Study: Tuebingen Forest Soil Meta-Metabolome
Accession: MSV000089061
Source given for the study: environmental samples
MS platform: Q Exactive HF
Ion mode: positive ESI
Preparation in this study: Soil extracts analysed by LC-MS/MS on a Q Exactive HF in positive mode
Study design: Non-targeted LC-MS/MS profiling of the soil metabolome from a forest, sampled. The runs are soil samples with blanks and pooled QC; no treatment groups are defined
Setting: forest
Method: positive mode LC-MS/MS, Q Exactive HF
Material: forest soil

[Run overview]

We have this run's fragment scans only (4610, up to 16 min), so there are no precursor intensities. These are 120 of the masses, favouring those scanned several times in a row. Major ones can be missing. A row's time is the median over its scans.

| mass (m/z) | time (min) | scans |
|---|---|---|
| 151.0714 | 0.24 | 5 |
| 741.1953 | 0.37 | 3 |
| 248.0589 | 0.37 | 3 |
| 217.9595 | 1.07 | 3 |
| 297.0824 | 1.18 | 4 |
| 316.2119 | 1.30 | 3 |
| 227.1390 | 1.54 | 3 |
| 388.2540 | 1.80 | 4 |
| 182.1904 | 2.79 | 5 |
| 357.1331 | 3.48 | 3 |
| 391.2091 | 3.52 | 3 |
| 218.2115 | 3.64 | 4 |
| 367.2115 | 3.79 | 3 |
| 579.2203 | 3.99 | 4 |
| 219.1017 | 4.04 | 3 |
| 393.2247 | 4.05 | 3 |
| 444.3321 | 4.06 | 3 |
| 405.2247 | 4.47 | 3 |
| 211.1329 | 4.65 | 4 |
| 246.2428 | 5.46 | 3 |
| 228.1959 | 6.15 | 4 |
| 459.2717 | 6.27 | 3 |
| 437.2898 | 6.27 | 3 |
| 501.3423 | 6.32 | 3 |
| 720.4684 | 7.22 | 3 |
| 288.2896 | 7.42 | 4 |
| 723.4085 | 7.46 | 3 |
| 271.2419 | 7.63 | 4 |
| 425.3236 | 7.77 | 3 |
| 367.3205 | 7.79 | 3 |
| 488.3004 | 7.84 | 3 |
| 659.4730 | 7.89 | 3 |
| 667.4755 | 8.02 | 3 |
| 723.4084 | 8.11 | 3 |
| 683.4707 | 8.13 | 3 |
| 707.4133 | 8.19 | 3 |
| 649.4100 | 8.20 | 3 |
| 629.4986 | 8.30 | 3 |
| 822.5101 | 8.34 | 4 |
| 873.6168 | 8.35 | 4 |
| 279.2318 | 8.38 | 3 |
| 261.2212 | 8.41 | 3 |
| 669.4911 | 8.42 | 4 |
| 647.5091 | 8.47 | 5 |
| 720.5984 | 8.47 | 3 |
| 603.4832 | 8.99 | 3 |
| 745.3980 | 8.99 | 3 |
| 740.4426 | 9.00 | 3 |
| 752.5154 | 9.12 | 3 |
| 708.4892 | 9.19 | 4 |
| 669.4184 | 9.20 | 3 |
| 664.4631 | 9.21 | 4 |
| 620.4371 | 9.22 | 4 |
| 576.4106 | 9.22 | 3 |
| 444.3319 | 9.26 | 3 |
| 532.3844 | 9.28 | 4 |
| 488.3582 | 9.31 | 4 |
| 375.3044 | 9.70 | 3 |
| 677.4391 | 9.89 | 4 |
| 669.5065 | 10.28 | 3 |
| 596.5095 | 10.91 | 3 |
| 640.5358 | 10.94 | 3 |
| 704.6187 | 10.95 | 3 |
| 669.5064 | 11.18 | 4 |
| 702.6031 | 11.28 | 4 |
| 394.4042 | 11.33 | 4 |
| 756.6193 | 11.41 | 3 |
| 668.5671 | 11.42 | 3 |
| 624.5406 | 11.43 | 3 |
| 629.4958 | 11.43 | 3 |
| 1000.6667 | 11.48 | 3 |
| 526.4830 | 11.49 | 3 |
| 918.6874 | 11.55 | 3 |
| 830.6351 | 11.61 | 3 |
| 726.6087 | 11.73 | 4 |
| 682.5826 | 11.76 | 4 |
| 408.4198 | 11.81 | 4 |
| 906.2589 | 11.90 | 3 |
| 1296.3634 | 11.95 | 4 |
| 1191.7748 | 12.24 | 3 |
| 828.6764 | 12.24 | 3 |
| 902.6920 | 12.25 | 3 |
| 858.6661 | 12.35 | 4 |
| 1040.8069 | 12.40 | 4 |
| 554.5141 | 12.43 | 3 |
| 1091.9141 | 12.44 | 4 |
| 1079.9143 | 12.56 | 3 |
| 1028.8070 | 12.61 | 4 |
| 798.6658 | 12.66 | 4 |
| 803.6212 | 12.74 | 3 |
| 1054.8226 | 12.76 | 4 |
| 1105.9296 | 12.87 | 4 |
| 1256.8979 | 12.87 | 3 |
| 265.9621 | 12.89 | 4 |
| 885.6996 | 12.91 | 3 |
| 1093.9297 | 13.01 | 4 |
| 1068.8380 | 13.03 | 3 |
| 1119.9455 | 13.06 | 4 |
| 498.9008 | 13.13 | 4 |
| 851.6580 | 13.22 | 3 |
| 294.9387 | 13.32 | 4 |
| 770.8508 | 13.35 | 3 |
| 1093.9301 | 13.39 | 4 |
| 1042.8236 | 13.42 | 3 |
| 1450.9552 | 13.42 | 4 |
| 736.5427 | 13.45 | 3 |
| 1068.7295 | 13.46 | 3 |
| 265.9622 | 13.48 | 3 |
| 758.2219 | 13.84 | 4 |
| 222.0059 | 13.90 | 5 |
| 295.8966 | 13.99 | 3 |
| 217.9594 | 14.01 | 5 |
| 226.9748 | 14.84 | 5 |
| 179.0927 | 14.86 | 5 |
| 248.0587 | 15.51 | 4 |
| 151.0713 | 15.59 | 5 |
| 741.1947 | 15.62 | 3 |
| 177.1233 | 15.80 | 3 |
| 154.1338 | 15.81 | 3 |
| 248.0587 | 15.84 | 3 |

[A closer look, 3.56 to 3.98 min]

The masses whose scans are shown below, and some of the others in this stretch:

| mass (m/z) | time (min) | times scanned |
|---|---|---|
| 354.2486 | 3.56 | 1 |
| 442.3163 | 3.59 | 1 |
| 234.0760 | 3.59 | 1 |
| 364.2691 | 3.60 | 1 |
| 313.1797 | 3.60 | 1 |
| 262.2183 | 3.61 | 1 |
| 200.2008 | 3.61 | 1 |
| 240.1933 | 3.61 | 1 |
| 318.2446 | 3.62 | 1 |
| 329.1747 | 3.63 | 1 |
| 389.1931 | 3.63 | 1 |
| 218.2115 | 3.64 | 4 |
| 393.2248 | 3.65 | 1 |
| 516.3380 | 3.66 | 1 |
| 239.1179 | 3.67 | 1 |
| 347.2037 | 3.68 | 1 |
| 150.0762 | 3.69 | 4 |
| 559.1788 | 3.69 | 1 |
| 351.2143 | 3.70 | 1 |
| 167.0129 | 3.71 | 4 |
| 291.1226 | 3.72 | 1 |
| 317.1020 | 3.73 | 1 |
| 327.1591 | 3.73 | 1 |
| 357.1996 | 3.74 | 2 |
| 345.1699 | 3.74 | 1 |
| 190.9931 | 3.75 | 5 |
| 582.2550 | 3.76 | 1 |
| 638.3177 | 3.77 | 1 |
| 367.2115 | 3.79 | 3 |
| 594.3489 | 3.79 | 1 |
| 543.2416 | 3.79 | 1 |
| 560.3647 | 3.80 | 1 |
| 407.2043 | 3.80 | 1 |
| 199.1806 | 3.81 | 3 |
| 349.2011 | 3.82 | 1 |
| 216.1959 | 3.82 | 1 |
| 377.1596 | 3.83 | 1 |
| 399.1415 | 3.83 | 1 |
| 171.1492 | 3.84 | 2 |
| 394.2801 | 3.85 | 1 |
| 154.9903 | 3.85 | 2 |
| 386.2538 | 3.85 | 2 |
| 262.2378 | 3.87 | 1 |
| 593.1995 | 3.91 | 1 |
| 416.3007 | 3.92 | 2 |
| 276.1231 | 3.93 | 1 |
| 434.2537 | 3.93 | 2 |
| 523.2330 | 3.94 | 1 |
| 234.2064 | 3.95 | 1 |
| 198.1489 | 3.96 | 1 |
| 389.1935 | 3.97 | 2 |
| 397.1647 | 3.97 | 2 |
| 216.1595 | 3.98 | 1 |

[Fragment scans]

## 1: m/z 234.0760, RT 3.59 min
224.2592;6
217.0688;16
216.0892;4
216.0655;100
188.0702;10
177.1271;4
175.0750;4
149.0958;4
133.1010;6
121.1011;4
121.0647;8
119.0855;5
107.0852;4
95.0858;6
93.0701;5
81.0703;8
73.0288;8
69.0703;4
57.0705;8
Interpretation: Ion C12H12NO4+, likely [M+H]+ of C12H11NO4; structure open. Confidence 0.84.
Peak assignments: m/z 216.0655 C12H10NO3+ | m/z 188.0702 C11H10NO2+ | m/z 175.0750 C11H11O2+ | m/z 121.0647 C8H9O+ | m/z 119.0855 C9H11+ | m/z 93.0701 C7H9+ | m/z 81.0703 C6H9+ | m/z 73.0288 C3H5O2+

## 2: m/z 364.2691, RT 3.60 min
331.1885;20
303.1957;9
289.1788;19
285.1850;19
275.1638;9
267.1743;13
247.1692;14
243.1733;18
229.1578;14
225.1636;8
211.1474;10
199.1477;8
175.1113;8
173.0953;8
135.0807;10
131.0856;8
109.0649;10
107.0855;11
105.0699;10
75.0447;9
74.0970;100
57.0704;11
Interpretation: Best ion formula, uncertain: C18H38NO6+. Confidence 0.87.
Candidates for C18H34O6 [M+NH4]+, with the chance of each: Sorbitan monolaurate, CCCCCCCCCCCC(=O)OCC(O)C1OCC(O)C1O, p=0.19 | something else, p=0.81
Peak assignments: m/z 247.1692 C16H23O2+ | m/z 199.1477 C15H19+ | m/z 175.1113 C12H15O+ | m/z 173.0953 C12H13O+ | m/z 135.0807 C9H11O+ | m/z 131.0856 C10H11+ | m/z 109.0649 C7H9O+ | m/z 107.0855 C8H11+ | m/z 105.0699 C8H9+ | m/z 75.0447 C3H7O2+ | m/z 74.0970 C4H12N+ | m/z 57.0704 C4H9+

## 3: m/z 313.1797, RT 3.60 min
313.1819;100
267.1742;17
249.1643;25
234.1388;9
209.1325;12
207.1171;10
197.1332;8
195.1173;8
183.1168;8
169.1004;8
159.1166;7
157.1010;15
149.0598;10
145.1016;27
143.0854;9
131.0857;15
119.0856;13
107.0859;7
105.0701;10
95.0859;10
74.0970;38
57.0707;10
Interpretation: Composition C20H25O3+; not identified further. Confidence 0.97.
Peak assignments: m/z 313.1819 precursor | m/z 267.1742 C19H23O+ | m/z 249.1643 C19H21+ | m/z 209.1325 C16H17+ | m/z 207.1171 C16H15+ | m/z 197.1332 C15H17+ | m/z 195.1173 C15H15+ | m/z 183.1168 C14H15+ | m/z 169.1004 C13H13+ | m/z 157.1010 C12H13+ | m/z 149.0598 C9H9O2+ | m/z 143.0854 C11H11+ | m/z 131.0857 C10H11+ | m/z 119.0856 C9H11+ | m/z 107.0859 C8H11+ | m/z 105.0701 C8H9+ | m/z 95.0859 C7H11+ | m/z 57.0707 C4H9+

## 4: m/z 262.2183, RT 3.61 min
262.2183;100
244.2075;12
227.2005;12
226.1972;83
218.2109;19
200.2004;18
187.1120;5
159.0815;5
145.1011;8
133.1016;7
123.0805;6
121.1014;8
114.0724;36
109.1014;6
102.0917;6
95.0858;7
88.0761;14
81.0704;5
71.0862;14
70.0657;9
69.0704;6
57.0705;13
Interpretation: Neutral losses: H2O to 244.2075, 2 H2O to 226.1972. By mass alone: 123.0805 C8H11O+, 109.1014 C8H13+, 102.0917 C5H12NO+, 95.0858 C7H11+, 88.0761 C4H10NO+, 81.0704 C6H9+, 70.0657 C4H8N+, 69.0704 C5H9+. No formula scored well. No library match.

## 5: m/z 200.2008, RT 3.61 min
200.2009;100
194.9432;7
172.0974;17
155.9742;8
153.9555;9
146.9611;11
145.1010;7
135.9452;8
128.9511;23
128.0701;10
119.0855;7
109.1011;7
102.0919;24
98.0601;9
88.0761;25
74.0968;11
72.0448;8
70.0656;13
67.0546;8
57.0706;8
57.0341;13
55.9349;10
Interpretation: Ion C12H26NO+, likely [M+H]+ of C12H25NO; structure open.

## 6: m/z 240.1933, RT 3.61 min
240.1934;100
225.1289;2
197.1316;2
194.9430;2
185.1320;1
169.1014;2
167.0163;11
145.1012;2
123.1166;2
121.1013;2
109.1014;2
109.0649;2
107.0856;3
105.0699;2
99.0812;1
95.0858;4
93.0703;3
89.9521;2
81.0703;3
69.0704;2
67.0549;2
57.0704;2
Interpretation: Composition C12H27NNaO2+; not identified further. This ion alone may not settle the call. Confidence 0.92.
Peak assignments: m/z 240.1934 precursor | m/z 109.1014 C8H13+ | m/z 107.0856 C8H11+ | m/z 99.0812 C6H11O+ | m/z 95.0858 C7H11+ | m/z 93.0703 C7H9+ | m/z 81.0703 C6H9+ | m/z 69.0704 C5H9+ | m/z 67.0549 C5H7+ | m/z 57.0704 C4H9+

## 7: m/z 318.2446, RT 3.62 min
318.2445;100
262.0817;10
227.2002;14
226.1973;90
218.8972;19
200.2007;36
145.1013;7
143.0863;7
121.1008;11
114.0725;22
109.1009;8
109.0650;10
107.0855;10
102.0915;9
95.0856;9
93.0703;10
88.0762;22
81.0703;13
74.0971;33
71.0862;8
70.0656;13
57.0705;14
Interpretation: By mass alone: 109.1009 C8H13+, 109.0650 C7H9O+, 107.0855 C8H11+, 102.0915 C5H12NO+, 95.0856 C7H11+, 93.0703 C7H9+, 88.0762 C4H10NO+, 81.0703 C6H9+, 70.0656 C4H8N+. No formula scored well. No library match.

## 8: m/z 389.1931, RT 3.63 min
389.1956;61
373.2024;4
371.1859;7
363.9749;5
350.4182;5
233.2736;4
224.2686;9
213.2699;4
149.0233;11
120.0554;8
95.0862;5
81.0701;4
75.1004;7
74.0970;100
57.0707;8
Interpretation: Composition C20H30NaO6+; not identified further. This scan alone may not settle the call. Some main peaks are unassigned, so the spectrum may be mixed.

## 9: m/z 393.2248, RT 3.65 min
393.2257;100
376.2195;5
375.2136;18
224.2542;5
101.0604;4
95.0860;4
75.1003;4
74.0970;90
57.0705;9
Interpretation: Best ion formula, uncertain: C20H34NaO6+. This ion alone may not settle the call.

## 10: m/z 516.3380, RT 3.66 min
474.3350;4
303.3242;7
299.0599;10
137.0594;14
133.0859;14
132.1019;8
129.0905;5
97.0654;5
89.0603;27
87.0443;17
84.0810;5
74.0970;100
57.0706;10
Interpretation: By mass alone: 132.1019 C6H14NO2+, 87.0443 C4H7O2+. No formula scored well. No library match.

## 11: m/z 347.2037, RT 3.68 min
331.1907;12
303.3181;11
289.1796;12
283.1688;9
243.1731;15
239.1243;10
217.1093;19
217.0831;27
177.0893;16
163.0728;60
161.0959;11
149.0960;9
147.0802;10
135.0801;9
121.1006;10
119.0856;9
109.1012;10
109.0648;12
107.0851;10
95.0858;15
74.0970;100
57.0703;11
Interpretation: By mass alone: 161.0959 C11H13O+, 149.0960 C10H13O+, 147.0802 C10H11O+, 119.0856 C9H11+, 109.1012 C8H13+, 109.0648 C7H9O+, 95.0858 C7H11+, 57.0703 C4H9+. No formula scored well. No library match.

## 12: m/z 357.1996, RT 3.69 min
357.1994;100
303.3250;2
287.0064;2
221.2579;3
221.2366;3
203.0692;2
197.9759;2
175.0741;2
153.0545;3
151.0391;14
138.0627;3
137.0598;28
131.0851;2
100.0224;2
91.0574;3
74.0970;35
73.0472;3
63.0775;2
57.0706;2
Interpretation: By mass alone: 153.0545 C8H9O3+, 137.0598 C8H9O2+, 74.0970 C4H12N+. No formula scored well. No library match.

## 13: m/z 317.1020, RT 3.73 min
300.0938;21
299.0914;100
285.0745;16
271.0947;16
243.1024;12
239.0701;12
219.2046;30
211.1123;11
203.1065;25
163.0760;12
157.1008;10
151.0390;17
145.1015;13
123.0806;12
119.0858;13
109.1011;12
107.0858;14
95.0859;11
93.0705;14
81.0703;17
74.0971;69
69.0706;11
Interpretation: Ion C17H17O6+, likely [M+H]+ of C17H16O6; structure open. Confidence 0.92.
Peak assignments: m/z 299.0914 C17H15O5+ | m/z 243.1024 C15H15O3+ | m/z 239.0701 C15H11O3+ | m/z 211.1123 C15H15O+ | m/z 203.1065 C13H15O2+ | m/z 163.0760 C10H11O2+ | m/z 157.1008 C12H13+ | m/z 151.0390 C8H7O3+ | m/z 123.0806 C8H11O+ | m/z 119.0858 C9H11+ | m/z 107.0858 C8H11+ | m/z 95.0859 C7H11+ | m/z 93.0705 C7H9+ | m/z 81.0703 C6H9+ | m/z 69.0706 C5H9+

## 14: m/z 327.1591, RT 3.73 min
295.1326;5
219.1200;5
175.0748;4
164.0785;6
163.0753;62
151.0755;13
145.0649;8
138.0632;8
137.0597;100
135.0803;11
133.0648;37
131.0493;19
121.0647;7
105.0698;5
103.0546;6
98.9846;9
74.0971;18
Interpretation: Composition C20H23O4+; not identified further. Confidence 1.00.
Peak assignments: m/z 295.1326 C19H19O3+ | m/z 175.0748 C11H11O2+ | m/z 163.0753 C10H11O2+ | m/z 151.0755 C9H11O2+ | m/z 145.0649 C10H9O+ | m/z 137.0597 C8H9O2+ | m/z 135.0803 C9H11O+ | m/z 133.0648 C9H9O+ | m/z 131.0493 C9H7O+ | m/z 121.0647 C8H9O+ | m/z 105.0698 C8H9+ | m/z 103.0546 C8H7+

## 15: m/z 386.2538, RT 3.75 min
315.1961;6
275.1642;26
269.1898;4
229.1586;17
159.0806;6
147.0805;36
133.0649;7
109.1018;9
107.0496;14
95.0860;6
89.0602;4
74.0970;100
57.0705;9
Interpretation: Best ion formula, uncertain: C20H36NO6+. Confidence 0.79.
Peak assignments: m/z 315.1961 C20H27O3+ | m/z 275.1642 C17H23O3+ | m/z 269.1898 C19H25O+ | m/z 159.0806 C11H11O+ | m/z 147.0805 C10H11O+ | m/z 133.0649 C9H9O+ | m/z 109.1018 C8H13+ | m/z 107.0496 C7H7O+ | m/z 95.0860 C7H11+ | m/z 89.0602 C4H9O2+ | m/z 57.0705 C4H9+

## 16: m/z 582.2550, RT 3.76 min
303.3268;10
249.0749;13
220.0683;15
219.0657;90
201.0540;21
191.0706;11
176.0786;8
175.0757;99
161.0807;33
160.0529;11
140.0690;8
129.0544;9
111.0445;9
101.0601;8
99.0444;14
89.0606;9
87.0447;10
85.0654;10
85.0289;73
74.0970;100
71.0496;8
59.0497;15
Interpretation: Best ion formula, uncertain: C28H40NO12+. Confidence 0.51.
Peak assignments: m/z 219.0657 C12H11O4+ | m/z 201.0540 C12H9O3+ | m/z 191.0706 C11H11O3+ | m/z 175.0757 C11H11O2+ | m/z 161.0807 C7H13O4+ | m/z 160.0529 C10H8O2+• | m/z 129.0544 C6H9O3+ | m/z 111.0445 C6H7O2+ | m/z 101.0601 C5H9O2+ | m/z 99.0444 C5H7O2+ | m/z 89.0606 C4H9O2+ | m/z 87.0447 C4H7O2+ | m/z 85.0654 C5H9O+ | m/z 85.0289 C4H5O2+ | m/z 71.0496 C4H7O+ | m/z 59.0497 C3H7O+

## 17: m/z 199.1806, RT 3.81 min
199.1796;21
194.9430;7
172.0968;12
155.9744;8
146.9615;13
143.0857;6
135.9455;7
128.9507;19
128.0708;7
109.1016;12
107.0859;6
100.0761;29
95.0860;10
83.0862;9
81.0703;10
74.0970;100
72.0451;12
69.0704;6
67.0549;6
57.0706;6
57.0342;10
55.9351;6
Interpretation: Ion C11H23N2O+, likely [M+H]+ of C11H22N2O; structure open. Confidence 0.93. Class: Organic carbonic acids and derivatives.
Candidates for C11H22N2O [M+H]+, with the chance of each: 3-cyclohexyl-1,1-diethylurea, CCN(CC)C(=O)NC1CCCCC1, p=0.45 | something else, p=0.55
Peak assignments: m/z 199.1796 precursor | m/z 109.1016 C8H13+ | m/z 107.0859 C8H11+ | m/z 100.0761 C5H10NO+ | m/z 95.0860 C7H11+ | m/z 83.0862 C6H11+ | m/z 81.0703 C6H9+ | m/z 74.0970 C4H12N+ | m/z 72.0451 C3H6NO+ | m/z 69.0704 C5H9+ | m/z 67.0549 C5H7+ | m/z 57.0706 C4H9+ | m/z 57.0342 C3H5O+

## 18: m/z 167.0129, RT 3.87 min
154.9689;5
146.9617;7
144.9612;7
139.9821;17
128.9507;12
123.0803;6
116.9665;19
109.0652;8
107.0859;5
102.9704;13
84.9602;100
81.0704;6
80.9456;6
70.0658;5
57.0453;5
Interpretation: Likely inorganic or metal-containing ion. This scan alone may not settle the call. Confidence 0.78.

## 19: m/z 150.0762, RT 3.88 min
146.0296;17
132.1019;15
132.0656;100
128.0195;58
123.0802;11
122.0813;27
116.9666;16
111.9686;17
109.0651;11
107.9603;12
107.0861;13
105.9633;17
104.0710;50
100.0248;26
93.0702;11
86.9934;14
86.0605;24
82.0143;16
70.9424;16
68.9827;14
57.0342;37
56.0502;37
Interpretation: Ion C5H12NO4+, likely [M+H]+ of C5H11NO4; structure open. Confidence 0.93.
Peak assignments: m/z 132.0656 C5H10NO3+ | m/z 122.0813 C4H12NO3+ | m/z 104.0710 C4H10NO2+ | m/z 86.0605 C4H8NO+ | m/z 57.0342 C3H5O+ | m/z 56.0502 C3H6N+

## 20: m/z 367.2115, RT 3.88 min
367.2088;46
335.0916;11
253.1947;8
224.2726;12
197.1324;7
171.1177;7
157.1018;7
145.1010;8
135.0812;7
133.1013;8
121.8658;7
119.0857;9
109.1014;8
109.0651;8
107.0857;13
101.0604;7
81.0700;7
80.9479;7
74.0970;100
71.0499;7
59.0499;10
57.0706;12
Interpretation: Best ion formula, uncertain: C20H31O6+. Some main peaks are unassigned, so the spectrum may be mixed.

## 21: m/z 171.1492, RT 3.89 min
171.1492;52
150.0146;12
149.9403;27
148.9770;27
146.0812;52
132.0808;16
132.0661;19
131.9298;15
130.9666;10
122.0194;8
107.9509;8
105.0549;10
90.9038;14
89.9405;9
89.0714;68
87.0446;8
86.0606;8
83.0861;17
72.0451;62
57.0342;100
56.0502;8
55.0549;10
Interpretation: Ion C9H19N2O+, likely [M+H]+ of C9H18N2O; structure open. Confidence 0.81.
Peak assignments: m/z 171.1492 precursor | m/z 89.0714 C3H9N2O+ | m/z 86.0606 C4H8NO+ | m/z 83.0861 C6H11+ | m/z 72.0451 C3H6NO+ | m/z 57.0342 C3H5O+ | m/z 56.0502 C3H6N+ | m/z 55.0549 C4H7+

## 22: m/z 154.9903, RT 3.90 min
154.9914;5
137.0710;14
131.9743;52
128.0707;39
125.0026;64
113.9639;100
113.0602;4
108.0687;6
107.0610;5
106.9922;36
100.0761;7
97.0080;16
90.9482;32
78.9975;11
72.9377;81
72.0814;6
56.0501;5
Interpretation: Reads as iron adduct ion (FeC4H7N2O+). Confidence 0.90.

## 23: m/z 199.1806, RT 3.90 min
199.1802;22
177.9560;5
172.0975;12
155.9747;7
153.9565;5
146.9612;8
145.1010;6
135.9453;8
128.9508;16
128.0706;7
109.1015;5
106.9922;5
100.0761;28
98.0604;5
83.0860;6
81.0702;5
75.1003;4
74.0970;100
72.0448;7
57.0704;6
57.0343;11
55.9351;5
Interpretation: Ion C11H23N2O+, likely [M+H]+ of C11H22N2O; structure open. Confidence 0.94.
Candidates for C11H22N2O [M+H]+, with the chance of each: 3-cyclohexyl-1,1-diethylurea, CCN(CC)C(=O)NC1CCCCC1, p=0.45 | something else, p=0.55
Peak assignments: m/z 199.1802 precursor | m/z 109.1015 C8H13+ | m/z 100.0761 C5H10NO+ | m/z 98.0604 C5H8NO+ | m/z 83.0860 C6H11+ | m/z 81.0702 C6H9+ | m/z 74.0970 C4H12N+ | m/z 72.0448 C3H6NO+ | m/z 57.0704 C4H9+ | m/z 57.0343 C3H5O+

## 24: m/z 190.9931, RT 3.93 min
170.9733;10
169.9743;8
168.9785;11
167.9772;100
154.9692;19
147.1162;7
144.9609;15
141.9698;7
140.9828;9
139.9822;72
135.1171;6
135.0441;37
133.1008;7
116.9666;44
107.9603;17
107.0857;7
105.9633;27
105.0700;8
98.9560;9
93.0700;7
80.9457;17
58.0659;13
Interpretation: Likely inorganic or metal-containing ion. Confidence 0.80.

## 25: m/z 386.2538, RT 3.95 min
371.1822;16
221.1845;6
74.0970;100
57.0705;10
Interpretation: Composition C20H36NO6+; not identified further. Confidence 0.92.
Peak assignments: m/z 57.0705 C4H9+

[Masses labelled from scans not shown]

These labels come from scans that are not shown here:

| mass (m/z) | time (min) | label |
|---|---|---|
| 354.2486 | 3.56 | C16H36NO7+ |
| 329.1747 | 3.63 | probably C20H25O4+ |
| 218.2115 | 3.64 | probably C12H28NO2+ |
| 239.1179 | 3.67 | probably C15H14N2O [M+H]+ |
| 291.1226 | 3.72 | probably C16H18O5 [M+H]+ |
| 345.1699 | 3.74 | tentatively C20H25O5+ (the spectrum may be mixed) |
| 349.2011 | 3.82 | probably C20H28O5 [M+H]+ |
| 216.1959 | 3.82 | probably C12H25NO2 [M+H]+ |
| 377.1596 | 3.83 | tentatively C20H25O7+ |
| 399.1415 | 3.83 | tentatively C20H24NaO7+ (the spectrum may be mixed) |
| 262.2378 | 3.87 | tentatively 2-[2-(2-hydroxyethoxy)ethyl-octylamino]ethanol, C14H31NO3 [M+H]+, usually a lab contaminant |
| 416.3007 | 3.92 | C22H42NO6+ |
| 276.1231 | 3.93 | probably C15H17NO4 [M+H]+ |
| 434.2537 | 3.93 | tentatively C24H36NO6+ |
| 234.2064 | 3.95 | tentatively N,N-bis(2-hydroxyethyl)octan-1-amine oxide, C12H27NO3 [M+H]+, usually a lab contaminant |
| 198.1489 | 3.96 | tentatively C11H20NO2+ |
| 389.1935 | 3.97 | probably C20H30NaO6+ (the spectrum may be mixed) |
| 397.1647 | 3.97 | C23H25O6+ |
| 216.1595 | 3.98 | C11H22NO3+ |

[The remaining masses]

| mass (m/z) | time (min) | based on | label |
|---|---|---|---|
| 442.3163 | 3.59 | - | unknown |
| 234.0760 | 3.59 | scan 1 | probably C12H11NO4 [M+H]+ |
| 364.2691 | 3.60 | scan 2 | tentatively C18H38NO6+ |
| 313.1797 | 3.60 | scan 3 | C20H25O3+ |
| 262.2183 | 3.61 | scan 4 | unknown |
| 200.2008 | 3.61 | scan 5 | probably C12H25NO [M+H]+ |
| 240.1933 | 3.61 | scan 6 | probably C12H27NNaO2+ |
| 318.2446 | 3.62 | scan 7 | unknown |
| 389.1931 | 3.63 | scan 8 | probably C20H30NaO6+ (the spectrum may be mixed) |
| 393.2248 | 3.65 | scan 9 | tentatively C20H34NaO6+ |
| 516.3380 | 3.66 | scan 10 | unknown |
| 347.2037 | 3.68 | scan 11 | unknown |
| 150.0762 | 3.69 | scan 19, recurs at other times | probably C5H11NO4 [M+H]+ (perhaps background, or a peak's tail) |
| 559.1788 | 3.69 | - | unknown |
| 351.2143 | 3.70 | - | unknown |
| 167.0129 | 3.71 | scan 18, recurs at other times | probably an inorganic or metal-containing ion (perhaps background, or a peak's tail) |
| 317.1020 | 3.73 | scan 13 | probably C17H16O6 [M+H]+ |
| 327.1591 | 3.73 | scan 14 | C20H23O4+ |
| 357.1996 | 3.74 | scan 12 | unknown |
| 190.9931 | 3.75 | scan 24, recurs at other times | probably an inorganic or metal-containing ion (perhaps background, or a peak's tail) |
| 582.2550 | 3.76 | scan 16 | tentatively C28H40NO12+ |
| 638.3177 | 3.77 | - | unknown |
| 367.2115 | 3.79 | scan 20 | tentatively C20H31O6+ (the spectrum may be mixed) |
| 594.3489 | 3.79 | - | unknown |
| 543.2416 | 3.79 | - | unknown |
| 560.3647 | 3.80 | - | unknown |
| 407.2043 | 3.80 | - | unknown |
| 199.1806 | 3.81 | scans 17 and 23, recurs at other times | probably C11H22N2O [M+H]+ (perhaps background, or a peak's tail) |
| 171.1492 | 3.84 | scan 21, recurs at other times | probably C9H18N2O [M+H]+ (perhaps background, or a peak's tail) |
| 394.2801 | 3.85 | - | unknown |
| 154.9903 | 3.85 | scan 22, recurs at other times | probably an iron adduct ion (perhaps background, or a peak's tail) |
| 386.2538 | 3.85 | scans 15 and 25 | tentatively C20H36NO6+ |
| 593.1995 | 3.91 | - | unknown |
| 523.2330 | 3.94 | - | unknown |